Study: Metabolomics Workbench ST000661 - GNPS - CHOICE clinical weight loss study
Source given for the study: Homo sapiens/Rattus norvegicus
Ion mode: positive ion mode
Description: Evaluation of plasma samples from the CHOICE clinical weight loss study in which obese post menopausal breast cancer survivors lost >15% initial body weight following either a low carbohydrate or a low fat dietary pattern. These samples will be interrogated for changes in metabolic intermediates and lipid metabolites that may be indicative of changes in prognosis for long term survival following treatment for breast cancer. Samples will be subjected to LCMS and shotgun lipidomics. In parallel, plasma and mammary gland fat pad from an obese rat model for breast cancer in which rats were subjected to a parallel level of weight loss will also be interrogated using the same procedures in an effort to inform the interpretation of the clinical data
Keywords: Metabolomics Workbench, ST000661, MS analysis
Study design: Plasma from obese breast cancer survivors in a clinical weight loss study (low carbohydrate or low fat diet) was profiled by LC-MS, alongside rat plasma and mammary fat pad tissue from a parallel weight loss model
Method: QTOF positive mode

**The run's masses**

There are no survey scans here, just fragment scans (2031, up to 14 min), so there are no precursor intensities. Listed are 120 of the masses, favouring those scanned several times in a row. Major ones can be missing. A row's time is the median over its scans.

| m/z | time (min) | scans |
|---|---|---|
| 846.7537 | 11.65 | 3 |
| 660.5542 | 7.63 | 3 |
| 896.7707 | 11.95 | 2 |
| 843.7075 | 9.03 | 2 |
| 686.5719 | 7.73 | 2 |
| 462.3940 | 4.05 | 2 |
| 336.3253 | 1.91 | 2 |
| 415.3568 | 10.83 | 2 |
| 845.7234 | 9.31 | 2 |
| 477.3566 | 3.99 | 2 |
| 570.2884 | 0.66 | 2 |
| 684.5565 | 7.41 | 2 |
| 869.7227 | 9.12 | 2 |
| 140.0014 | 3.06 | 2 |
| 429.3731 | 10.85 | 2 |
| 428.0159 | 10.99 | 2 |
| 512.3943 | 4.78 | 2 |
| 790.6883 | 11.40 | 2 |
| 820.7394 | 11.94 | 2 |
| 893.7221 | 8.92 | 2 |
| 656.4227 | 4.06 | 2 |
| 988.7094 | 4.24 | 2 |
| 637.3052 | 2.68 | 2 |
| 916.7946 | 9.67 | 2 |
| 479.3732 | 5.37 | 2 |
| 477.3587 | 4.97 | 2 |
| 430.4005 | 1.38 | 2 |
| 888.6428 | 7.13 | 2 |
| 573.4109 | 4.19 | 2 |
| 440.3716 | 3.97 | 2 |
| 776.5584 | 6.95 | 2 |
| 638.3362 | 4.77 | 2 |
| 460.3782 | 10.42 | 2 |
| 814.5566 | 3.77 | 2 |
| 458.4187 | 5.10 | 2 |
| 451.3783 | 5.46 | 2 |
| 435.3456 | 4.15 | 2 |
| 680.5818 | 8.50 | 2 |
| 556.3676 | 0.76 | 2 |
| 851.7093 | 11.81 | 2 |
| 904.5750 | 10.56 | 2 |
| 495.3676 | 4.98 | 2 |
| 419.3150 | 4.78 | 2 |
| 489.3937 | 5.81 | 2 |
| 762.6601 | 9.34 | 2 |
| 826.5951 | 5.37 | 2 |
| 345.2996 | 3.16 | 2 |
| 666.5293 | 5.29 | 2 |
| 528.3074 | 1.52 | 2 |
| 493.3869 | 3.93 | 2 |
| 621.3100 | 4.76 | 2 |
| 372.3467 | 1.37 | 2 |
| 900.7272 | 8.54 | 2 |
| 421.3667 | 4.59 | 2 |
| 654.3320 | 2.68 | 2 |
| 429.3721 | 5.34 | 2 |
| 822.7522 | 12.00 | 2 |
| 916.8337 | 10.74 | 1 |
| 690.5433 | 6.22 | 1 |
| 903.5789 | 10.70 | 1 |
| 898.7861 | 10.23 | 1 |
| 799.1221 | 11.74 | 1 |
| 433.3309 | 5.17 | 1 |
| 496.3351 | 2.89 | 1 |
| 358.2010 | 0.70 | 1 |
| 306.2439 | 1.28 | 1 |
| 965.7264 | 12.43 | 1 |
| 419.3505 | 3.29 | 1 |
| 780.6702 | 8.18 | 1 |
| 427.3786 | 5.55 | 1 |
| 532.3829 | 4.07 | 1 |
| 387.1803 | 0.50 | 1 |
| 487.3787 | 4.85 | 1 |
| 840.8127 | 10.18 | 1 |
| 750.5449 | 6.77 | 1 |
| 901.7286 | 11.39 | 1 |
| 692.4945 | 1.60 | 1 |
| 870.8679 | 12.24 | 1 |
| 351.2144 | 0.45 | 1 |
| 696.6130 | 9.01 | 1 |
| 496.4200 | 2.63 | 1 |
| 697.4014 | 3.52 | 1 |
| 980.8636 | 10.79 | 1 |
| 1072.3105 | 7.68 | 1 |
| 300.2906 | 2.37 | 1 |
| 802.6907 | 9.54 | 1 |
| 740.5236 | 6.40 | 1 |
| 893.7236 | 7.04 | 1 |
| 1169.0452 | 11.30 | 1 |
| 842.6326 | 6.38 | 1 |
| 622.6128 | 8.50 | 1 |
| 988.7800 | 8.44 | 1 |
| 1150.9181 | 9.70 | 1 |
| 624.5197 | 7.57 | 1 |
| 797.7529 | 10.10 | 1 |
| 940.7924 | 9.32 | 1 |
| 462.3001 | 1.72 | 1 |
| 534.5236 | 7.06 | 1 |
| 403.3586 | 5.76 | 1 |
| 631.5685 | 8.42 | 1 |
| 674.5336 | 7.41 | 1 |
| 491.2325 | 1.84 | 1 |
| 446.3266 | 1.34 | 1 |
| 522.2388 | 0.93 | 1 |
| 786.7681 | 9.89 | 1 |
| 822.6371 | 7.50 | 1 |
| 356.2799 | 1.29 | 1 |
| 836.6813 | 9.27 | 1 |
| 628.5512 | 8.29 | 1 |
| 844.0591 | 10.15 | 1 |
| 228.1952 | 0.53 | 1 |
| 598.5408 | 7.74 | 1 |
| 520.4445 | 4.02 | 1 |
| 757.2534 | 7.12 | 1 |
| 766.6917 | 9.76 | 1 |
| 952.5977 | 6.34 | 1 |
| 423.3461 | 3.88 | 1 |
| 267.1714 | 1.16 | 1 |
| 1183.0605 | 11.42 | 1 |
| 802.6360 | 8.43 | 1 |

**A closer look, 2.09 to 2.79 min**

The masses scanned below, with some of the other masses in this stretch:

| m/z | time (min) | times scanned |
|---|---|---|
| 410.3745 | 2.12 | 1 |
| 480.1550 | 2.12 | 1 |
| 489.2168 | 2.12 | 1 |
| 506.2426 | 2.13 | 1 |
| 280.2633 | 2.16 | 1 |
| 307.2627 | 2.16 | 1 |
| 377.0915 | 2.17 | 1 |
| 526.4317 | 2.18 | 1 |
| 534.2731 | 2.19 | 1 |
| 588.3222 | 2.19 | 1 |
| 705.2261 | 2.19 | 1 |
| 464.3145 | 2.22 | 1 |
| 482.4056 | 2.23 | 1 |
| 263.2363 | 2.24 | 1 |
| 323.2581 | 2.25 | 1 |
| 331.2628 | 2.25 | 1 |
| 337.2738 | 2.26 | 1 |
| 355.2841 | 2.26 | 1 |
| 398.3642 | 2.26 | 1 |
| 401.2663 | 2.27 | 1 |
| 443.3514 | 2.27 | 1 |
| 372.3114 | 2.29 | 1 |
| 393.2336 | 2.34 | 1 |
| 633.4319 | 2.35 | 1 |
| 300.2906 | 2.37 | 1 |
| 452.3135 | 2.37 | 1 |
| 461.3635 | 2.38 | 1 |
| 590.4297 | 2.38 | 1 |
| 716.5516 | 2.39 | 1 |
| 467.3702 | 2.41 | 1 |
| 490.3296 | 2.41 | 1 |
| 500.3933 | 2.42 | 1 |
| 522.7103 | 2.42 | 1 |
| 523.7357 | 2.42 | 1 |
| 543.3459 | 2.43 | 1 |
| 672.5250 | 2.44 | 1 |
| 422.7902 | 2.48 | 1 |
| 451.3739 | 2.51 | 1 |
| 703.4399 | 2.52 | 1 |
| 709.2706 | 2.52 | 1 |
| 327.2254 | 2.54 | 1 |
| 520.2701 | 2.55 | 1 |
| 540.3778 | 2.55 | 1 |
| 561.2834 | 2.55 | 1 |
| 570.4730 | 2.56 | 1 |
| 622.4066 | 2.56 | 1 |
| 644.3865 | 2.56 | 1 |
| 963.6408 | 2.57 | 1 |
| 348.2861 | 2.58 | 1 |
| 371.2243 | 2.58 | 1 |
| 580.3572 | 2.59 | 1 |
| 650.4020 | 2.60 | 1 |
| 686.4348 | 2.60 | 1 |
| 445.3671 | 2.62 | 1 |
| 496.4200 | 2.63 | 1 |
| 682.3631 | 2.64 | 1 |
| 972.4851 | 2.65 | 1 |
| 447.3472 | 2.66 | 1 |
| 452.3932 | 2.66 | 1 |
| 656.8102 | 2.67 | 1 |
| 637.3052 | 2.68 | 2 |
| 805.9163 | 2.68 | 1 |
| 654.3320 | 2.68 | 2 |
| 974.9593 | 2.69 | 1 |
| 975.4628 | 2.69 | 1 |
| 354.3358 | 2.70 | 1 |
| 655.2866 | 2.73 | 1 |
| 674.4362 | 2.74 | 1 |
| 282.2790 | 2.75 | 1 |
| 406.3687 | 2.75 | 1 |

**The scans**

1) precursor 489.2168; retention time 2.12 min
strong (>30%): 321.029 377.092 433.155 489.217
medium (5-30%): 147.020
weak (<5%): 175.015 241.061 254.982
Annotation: Tentative composition C23H39O7P2+. This ion alone may not settle the call.
Fragment ions:
- 147.020 = C5H8O3P+
- 175.015 = C6H8O4P+
- 321.029 = C11H15O7P2+ (C12H24 lost)
- 377.092 = C15H23O7P2+ (C8H16 lost)
- 433.155 = C19H31O7P2+ (C4H8 lost)
- 489.217 = C23H39O7P2+ (precursor)

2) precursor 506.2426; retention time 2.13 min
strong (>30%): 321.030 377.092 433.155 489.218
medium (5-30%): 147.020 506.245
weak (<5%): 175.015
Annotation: Likely formula C23H38O7P2 ([M+NH4]+, ion C23H42NO7P2+).
Fragment ions:
- 147.020 = C5H8O3P+
- 321.030 = C11H15O7P2+ (C12H27N lost)
- 377.092 = C15H23O7P2+ (C8H19N lost)
- 433.155 = C19H31O7P2+ (C4H11N lost)
- 489.218 = C23H39O7P2+ (NH3 lost)
- 506.245 = C23H42NO7P2+ (precursor)
Possible structures for C23H38O7P2 [M+NH4]+ (probability):
- 0.18 CC(C)(C)c1cc(C(C)(C)C)c(OP2OCC3(CO2)COP(=O)(O)OC3)c(C(C)(C)C)c1 (in silico)
- 0.82 not listed

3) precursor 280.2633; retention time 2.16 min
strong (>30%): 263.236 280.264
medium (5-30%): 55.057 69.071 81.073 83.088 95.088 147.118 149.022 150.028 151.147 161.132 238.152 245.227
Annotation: Ion formula C18H34NO+; adduct and structure open.

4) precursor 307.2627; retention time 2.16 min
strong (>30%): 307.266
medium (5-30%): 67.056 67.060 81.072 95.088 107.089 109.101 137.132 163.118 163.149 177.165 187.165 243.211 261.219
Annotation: Fragments with one fitting formula: 163.149 C12H19+, 137.132 C10H17+, 109.101 C8H13+.

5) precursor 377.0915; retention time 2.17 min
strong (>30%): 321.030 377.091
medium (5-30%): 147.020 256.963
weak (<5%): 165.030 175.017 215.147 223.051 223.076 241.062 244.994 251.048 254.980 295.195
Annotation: Reads as metal adduct ion.

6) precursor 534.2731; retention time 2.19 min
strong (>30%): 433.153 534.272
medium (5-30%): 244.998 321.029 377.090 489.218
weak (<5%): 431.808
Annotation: Tentative formulas, best first: C25H44NO9S+, score 0.31.

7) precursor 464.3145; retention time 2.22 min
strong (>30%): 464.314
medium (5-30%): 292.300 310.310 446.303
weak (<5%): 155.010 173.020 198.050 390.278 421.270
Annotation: Lipid LPE O-18:2 (C23H46NO6P, [M+H]+); chains and positions are not fixed.
Fragment ions:
- 292.300 = C20H38N+ (C3H9O6P lost)
- 310.310 = C20H40NO+ (C3H7O5P lost)
- 390.278 = C20H41NO4P+ (C3H6O2 lost)
- 446.303 = C23H45NO5P+ (H2O lost)
- 464.314 = C23H47NO6P+ (precursor)

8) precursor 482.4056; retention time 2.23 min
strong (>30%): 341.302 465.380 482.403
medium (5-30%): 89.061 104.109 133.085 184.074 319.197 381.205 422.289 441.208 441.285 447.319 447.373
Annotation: Tentative composition C25H56NO7+. The call may need more than this one scan.

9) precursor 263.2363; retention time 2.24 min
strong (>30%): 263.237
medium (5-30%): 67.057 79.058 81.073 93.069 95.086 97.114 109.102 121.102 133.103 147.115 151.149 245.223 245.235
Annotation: Ion formula C18H31O+; adduct and structure open.

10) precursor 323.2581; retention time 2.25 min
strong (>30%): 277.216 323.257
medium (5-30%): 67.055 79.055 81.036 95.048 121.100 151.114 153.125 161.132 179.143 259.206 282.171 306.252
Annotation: Likely formula C20H34O3 ([M+H]+, ion C20H35O3+).
Fragment ions:
- 67.055 = C5H7+
- 79.055 = C6H7+
- 121.100 = C9H13+
- 161.132 = C12H17+ (C8H18O3 lost)
- 179.143 = C12H19O+ (C8H16O2 lost)
- 259.206 = C18H27O+
- 277.216 = C18H29O2+ (C2H6O lost)
- 323.257 = C20H35O3+ (precursor)

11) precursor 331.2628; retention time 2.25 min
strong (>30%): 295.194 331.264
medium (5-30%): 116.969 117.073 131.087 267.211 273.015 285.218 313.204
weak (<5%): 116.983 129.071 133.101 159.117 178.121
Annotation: Ion formula C22H35O2+; adduct and structure open. A better scan would help confirm this. Much of the strong signal is not assigned to this ion.

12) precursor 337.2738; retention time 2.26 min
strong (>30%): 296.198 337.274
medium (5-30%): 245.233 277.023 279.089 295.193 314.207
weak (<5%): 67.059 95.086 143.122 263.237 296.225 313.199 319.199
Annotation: Tentative composition C21H37O3+. This ion alone may not settle the call. Much of the strong signal is not assigned to this ion.

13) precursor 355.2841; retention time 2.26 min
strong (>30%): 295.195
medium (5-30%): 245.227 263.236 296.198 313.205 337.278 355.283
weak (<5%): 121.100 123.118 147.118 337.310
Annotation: Ion formula C21H39O4+; adduct and structure open. A better scan would help confirm this. Much of the strong signal is not assigned to this ion.

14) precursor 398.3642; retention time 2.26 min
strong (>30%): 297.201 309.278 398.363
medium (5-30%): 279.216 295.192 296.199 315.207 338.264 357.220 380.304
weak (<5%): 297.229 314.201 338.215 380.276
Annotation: Ion formula C24H48NO3+; adduct and structure open.

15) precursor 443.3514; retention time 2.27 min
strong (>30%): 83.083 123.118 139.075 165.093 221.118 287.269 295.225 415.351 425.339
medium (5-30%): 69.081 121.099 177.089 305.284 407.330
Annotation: Losses from the precursor: 2 H2O to 407.330.

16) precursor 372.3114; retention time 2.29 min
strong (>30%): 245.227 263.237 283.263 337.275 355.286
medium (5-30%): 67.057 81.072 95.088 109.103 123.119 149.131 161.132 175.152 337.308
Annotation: Lipid MG 18:2 (C21H38O4, [M+NH4]+); chains and positions are not fixed.
Fragment ions:
- 161.132 = C12H17+
- 245.227 = C18H29+
- 263.237 = C18H31O+
- 283.263 = C18H35O2+ (C3H7NO2 lost)
- 337.275 = C21H37O3+ (H2O + NH3 lost)
- 355.286 = C21H39O4+ (NH3 lost)

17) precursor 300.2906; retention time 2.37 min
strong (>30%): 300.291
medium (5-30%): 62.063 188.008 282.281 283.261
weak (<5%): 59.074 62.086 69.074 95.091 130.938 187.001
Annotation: Tentative composition C18H38NO2+. A better scan would help confirm this.

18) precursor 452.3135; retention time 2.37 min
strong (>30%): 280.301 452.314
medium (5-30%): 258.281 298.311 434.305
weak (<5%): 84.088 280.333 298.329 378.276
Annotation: Tentative composition C22H47NO6P+. A better scan would help confirm this.
Fragment ions:
- 258.281 = C16H36NO+ (C6H11O5P lost)
- 280.301 = C19H38N+ (C3H9O6P lost)
- 298.311 = C19H40NO+ (C3H7O5P lost)
- 434.305 = C22H45NO5P+ (H2O lost)
- 452.314 = C22H47NO6P+ (precursor)

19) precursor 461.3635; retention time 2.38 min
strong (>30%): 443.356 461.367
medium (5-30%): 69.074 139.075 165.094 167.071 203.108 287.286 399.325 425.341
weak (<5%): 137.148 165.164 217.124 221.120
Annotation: Tentative formulas, best first: C26H53O4S+, score 0.08. Fragments with one fitting formula: 165.164 C12H21+.

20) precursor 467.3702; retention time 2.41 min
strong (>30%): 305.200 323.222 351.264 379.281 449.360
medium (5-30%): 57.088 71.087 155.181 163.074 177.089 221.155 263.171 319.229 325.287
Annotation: Losses from the precursor: H2O to 449.360.

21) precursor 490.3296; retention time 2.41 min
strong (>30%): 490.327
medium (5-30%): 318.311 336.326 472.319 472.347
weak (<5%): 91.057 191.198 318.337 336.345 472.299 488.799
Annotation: Tentative formulas, best first: C27H44N3O5+, score 0.08. Losses from the precursor: H2O to 472.319.

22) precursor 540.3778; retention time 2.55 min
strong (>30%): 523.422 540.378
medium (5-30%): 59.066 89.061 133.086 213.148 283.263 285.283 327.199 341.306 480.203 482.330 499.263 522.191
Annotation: Fragments with one fitting formula: 133.086 C6H13O3+, 89.061 C4H9O2+.

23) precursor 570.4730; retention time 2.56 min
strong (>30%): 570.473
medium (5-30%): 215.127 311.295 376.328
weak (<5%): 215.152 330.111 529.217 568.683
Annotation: Tentative formulas, best first: C33H64NO6+, score 0.49.

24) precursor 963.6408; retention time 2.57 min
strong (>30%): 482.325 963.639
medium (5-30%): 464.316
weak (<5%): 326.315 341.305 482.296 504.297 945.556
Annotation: Ion formula C46H97N2O14P2+; adduct and structure open.
Fragment ions:
- 341.305 = C21H41O3+
- 963.639 = C46H97N2O14P2+ (precursor)

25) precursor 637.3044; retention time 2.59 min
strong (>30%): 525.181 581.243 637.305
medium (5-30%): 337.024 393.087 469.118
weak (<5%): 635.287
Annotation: Tentative composition C33H51O8P2+. This ion alone may not settle the call.
Fragment ions:
- 337.024 = C11H15O8P2+
- 393.087 = C15H23O8P2+
- 469.118 = C21H27O8P2+ (C12H24 lost)
- 525.181 = C25H35O8P2+ (C8H16 lost)
- 581.243 = C29H43O8P2+ (C4H8 lost)
- 637.305 = C33H51O8P2+ (precursor)

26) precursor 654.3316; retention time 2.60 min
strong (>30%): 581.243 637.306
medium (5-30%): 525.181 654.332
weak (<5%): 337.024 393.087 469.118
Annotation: [M+NH4]+ of C33H50O8P2; best candidate, uncertain: CC(C)(C)c1ccc(OP2(=O)OCC3(CO2)COP(=O)(Oc2ccc(C(C)(C)C)cc2C(C)(C)C)OC3)c(C(C)(C)C)c1.
Fragment ions:
- 393.087 = C15H23O8P2+
- 525.181 = C25H35O8P2+ (C8H19N lost)
- 581.243 = C29H43O8P2+ (C4H11N lost)
- 637.306 = C33H51O8P2+ (NH3 lost)
- 654.332 = C33H54NO8P2+ (precursor)
Possible structures for C33H50O8P2 [M+NH4]+ (probability):
- 0.63 CC(C)(C)c1ccc(OP2(=O)OCC3(CO2)COP(=O)(Oc2ccc(C(C)(C)C)cc2C(C)(C)C)OC3)c(C(C)(C)C)c1
- 0.37 not listed

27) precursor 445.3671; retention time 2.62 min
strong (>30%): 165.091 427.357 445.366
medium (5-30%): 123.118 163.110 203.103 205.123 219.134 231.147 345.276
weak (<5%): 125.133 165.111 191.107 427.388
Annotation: Ion formula C29H49O3+; adduct and structure open.
Fragment ions:
- 123.118 = C9H15+
- 125.133 = C9H17+
- 165.091 = C10H13O2+
- 205.123 = C13H17O2+
- 427.357 = C29H47O2+ (H2O lost)
- 445.366 = C29H49O3+ (precursor)
Possible structures for C29H48O3 [M+H]+ (probability):
- 0.09 Cc1c(C)c2c(c(C)c1O)CCC(C)(CCCC(C)CCCC(C)CCCC(C)C=O)O2 (in silico)
- 0.03 CC(C)=CCCC(C)CCCC(C)CCCC(C)(O)CCC1=C(C)C(=O)C(C)=C(C)C1=O
- 0.88 not listed

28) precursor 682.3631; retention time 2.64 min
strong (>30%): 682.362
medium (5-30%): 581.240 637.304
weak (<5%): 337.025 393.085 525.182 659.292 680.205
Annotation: Tentative formulas, best first: C35H56NO10S+, score 0.18. Losses from the precursor: C2H7N to 637.304.

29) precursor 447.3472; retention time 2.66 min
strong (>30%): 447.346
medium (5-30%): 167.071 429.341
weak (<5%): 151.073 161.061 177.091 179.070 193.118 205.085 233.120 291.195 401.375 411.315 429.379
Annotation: Tentative composition C28H47O4+.

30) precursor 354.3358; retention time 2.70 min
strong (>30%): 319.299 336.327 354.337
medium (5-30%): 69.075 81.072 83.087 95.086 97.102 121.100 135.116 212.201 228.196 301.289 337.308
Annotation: Ion formula C22H44NO2+; adduct and structure open.
Fragment ions:
- 95.086 = C7H11+
- 97.102 = C7H13+
- 135.116 = C10H15+
- 212.201 = C13H26NO+ (C9H18O lost)
- 228.196 = C13H26NO2+ (C9H18 lost)
- 301.289 = C22H37+ (2 H2O + NH3 lost)
- 319.299 = C22H39O+ (H2O + NH3 lost)
- 336.327 = C22H42NO+ (H2O lost)
- 354.337 = C22H44NO2+ (precursor)

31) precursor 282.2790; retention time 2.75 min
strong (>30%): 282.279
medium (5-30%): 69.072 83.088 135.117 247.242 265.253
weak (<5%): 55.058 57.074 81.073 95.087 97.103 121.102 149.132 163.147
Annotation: Likely the lipid FA 18:1 amide (C18H35NO, [M+H]+). A better scan would help confirm this.
Fragment ions:
- 121.102 = C9H13+
- 135.117 = C10H15+
- 149.132 = C11H17+
- 247.242 = C18H31+ (H2O + NH3 lost)
- 265.253 = C18H33O+ (NH3 lost)
- 282.279 = C18H36NO+ (precursor)

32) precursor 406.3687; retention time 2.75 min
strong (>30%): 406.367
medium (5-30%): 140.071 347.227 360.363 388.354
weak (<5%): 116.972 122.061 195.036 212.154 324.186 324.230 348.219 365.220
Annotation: Tentative formulas, best first: C26H48NO2+, score 0.95. Top candidate: [M+H]+ of C26H47NO2. If C26H48NO2+: assigned ions: 360.363 C25H46N+, 140.071 C7H10NO2+, 122.061 C7H8NO+. Losses from the precursor: CH2O2 to 360.363.

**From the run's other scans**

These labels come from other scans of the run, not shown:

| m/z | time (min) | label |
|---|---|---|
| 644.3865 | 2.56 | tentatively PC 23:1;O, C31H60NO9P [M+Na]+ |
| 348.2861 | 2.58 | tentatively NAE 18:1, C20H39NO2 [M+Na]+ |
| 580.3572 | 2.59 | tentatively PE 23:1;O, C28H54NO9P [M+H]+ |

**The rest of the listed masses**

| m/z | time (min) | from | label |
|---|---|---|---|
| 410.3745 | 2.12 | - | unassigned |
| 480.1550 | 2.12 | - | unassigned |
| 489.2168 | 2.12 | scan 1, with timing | probably [M+H]+ of the molecule that gives 506.2426 (C23H38O7P2) |
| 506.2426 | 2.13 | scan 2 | probably C23H38O7P2 [M+NH4]+ |
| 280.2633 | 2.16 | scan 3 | probably C18H34NO+ |
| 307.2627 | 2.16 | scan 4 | unassigned |
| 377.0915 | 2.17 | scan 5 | probably a metal adduct ion |
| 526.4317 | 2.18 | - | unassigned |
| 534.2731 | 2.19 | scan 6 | unassigned |
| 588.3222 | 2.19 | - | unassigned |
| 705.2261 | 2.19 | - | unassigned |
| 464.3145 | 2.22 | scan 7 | LPE O-18:2, C23H46NO6P [M+H]+ |
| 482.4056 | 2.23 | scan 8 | tentatively C25H56NO7+ |
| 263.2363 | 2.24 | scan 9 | probably C18H31O+ |
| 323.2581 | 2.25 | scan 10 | probably C20H34O3 [M+H]+ |
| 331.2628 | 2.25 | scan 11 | probably C22H35O2+ (the spectrum may be mixed) |
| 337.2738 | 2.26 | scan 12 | tentatively C21H37O3+ (the spectrum may be mixed) |
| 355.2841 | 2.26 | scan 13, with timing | probably [M+H]+ of the molecule that gives 372.3114 (MG 18:2) |
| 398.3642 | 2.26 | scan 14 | probably C24H48NO3+ |
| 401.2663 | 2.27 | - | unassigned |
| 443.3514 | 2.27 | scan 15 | unassigned |
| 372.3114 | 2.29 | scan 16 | MG 18:2, C21H38O4 [M+NH4]+ |
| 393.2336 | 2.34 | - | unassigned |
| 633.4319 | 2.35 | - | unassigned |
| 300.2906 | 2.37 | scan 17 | tentatively C18H38NO2+ |
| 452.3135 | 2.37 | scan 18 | tentatively C22H47NO6P+ |
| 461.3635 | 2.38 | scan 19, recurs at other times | unassigned (perhaps background, or a peak's tail) |
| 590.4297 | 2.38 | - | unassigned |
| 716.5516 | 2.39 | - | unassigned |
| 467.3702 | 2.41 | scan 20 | unassigned |
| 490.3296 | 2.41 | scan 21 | unassigned |
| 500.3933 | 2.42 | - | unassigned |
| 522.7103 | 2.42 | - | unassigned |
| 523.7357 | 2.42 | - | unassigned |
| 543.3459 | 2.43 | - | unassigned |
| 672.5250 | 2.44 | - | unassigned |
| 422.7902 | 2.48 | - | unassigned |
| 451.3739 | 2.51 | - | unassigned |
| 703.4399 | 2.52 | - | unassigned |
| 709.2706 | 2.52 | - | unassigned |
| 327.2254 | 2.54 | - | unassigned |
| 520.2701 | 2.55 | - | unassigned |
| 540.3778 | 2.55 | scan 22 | unassigned |
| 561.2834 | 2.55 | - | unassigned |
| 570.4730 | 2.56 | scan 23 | unassigned |
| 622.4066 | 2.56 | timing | probably [M+H]+ of the molecule that gives 644.3865 (tentatively PC 23:1;O) |
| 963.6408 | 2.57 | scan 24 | C46H97N2O14P2+ |
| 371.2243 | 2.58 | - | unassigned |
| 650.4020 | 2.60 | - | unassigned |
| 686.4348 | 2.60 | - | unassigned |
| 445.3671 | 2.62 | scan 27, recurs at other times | C29H49O3+ (perhaps background, or a peak's tail) |
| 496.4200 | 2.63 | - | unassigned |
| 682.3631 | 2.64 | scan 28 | unassigned |
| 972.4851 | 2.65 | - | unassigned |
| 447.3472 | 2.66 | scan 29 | tentatively C28H47O4+ |
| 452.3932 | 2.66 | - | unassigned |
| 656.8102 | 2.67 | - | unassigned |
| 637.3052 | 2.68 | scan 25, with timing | probably [M+H]+ of the molecule that gives 654.3320 (C33H50O8P2), usually a lab contaminant |
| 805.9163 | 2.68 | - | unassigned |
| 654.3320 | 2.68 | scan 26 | tentatively CC(C)(C)c1ccc(OP2(=O)OCC3(CO2)COP(=O)(Oc2ccc(C(C)(C)C)cc2C(C)(C)C)OC3)c(C(C)(C)C)c1, C33H50O8P2 [M+NH4]+, usually a lab contaminant |
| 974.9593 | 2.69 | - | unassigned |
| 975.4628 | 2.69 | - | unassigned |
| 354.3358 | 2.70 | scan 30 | C22H44NO2+ |
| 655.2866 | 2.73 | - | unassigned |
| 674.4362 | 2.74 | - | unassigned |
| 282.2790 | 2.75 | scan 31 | likely FA 18:1 amide, C18H35NO [M+H]+, usually a lab contaminant |
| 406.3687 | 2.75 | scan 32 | unassigned |

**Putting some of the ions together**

- At 2.13 min, 2 masses probably come from one molecule, C23H38O7P2: 506.2426 [M+NH4]+ and 489.2168 [M+H]+.
- At 2.29 min, 2 masses probably come from one molecule, MG 18:2 (C21H38O4): 372.3114 [M+NH4]+ and 355.2841 [M+H]+.
- At 2.56 min, 2 masses probably come from one molecule, tentatively PC 23:1;O (C31H60NO9P): 644.3865 [M+Na]+ and 622.4066 [M+H]+.
- At 2.68 min, 2 masses probably come from one molecule, tentatively CC(C)(C)c1ccc(OP2(=O)OCC3(CO2)COP(=O)(Oc2ccc(C(C)(C)C)cc2C(C)(C)C)OC3)c(C(C)(C)C)c1 (C33H50O8P2), usually a lab contaminant: 654.3320 [M+NH4]+ and 637.3052 [M+H]+.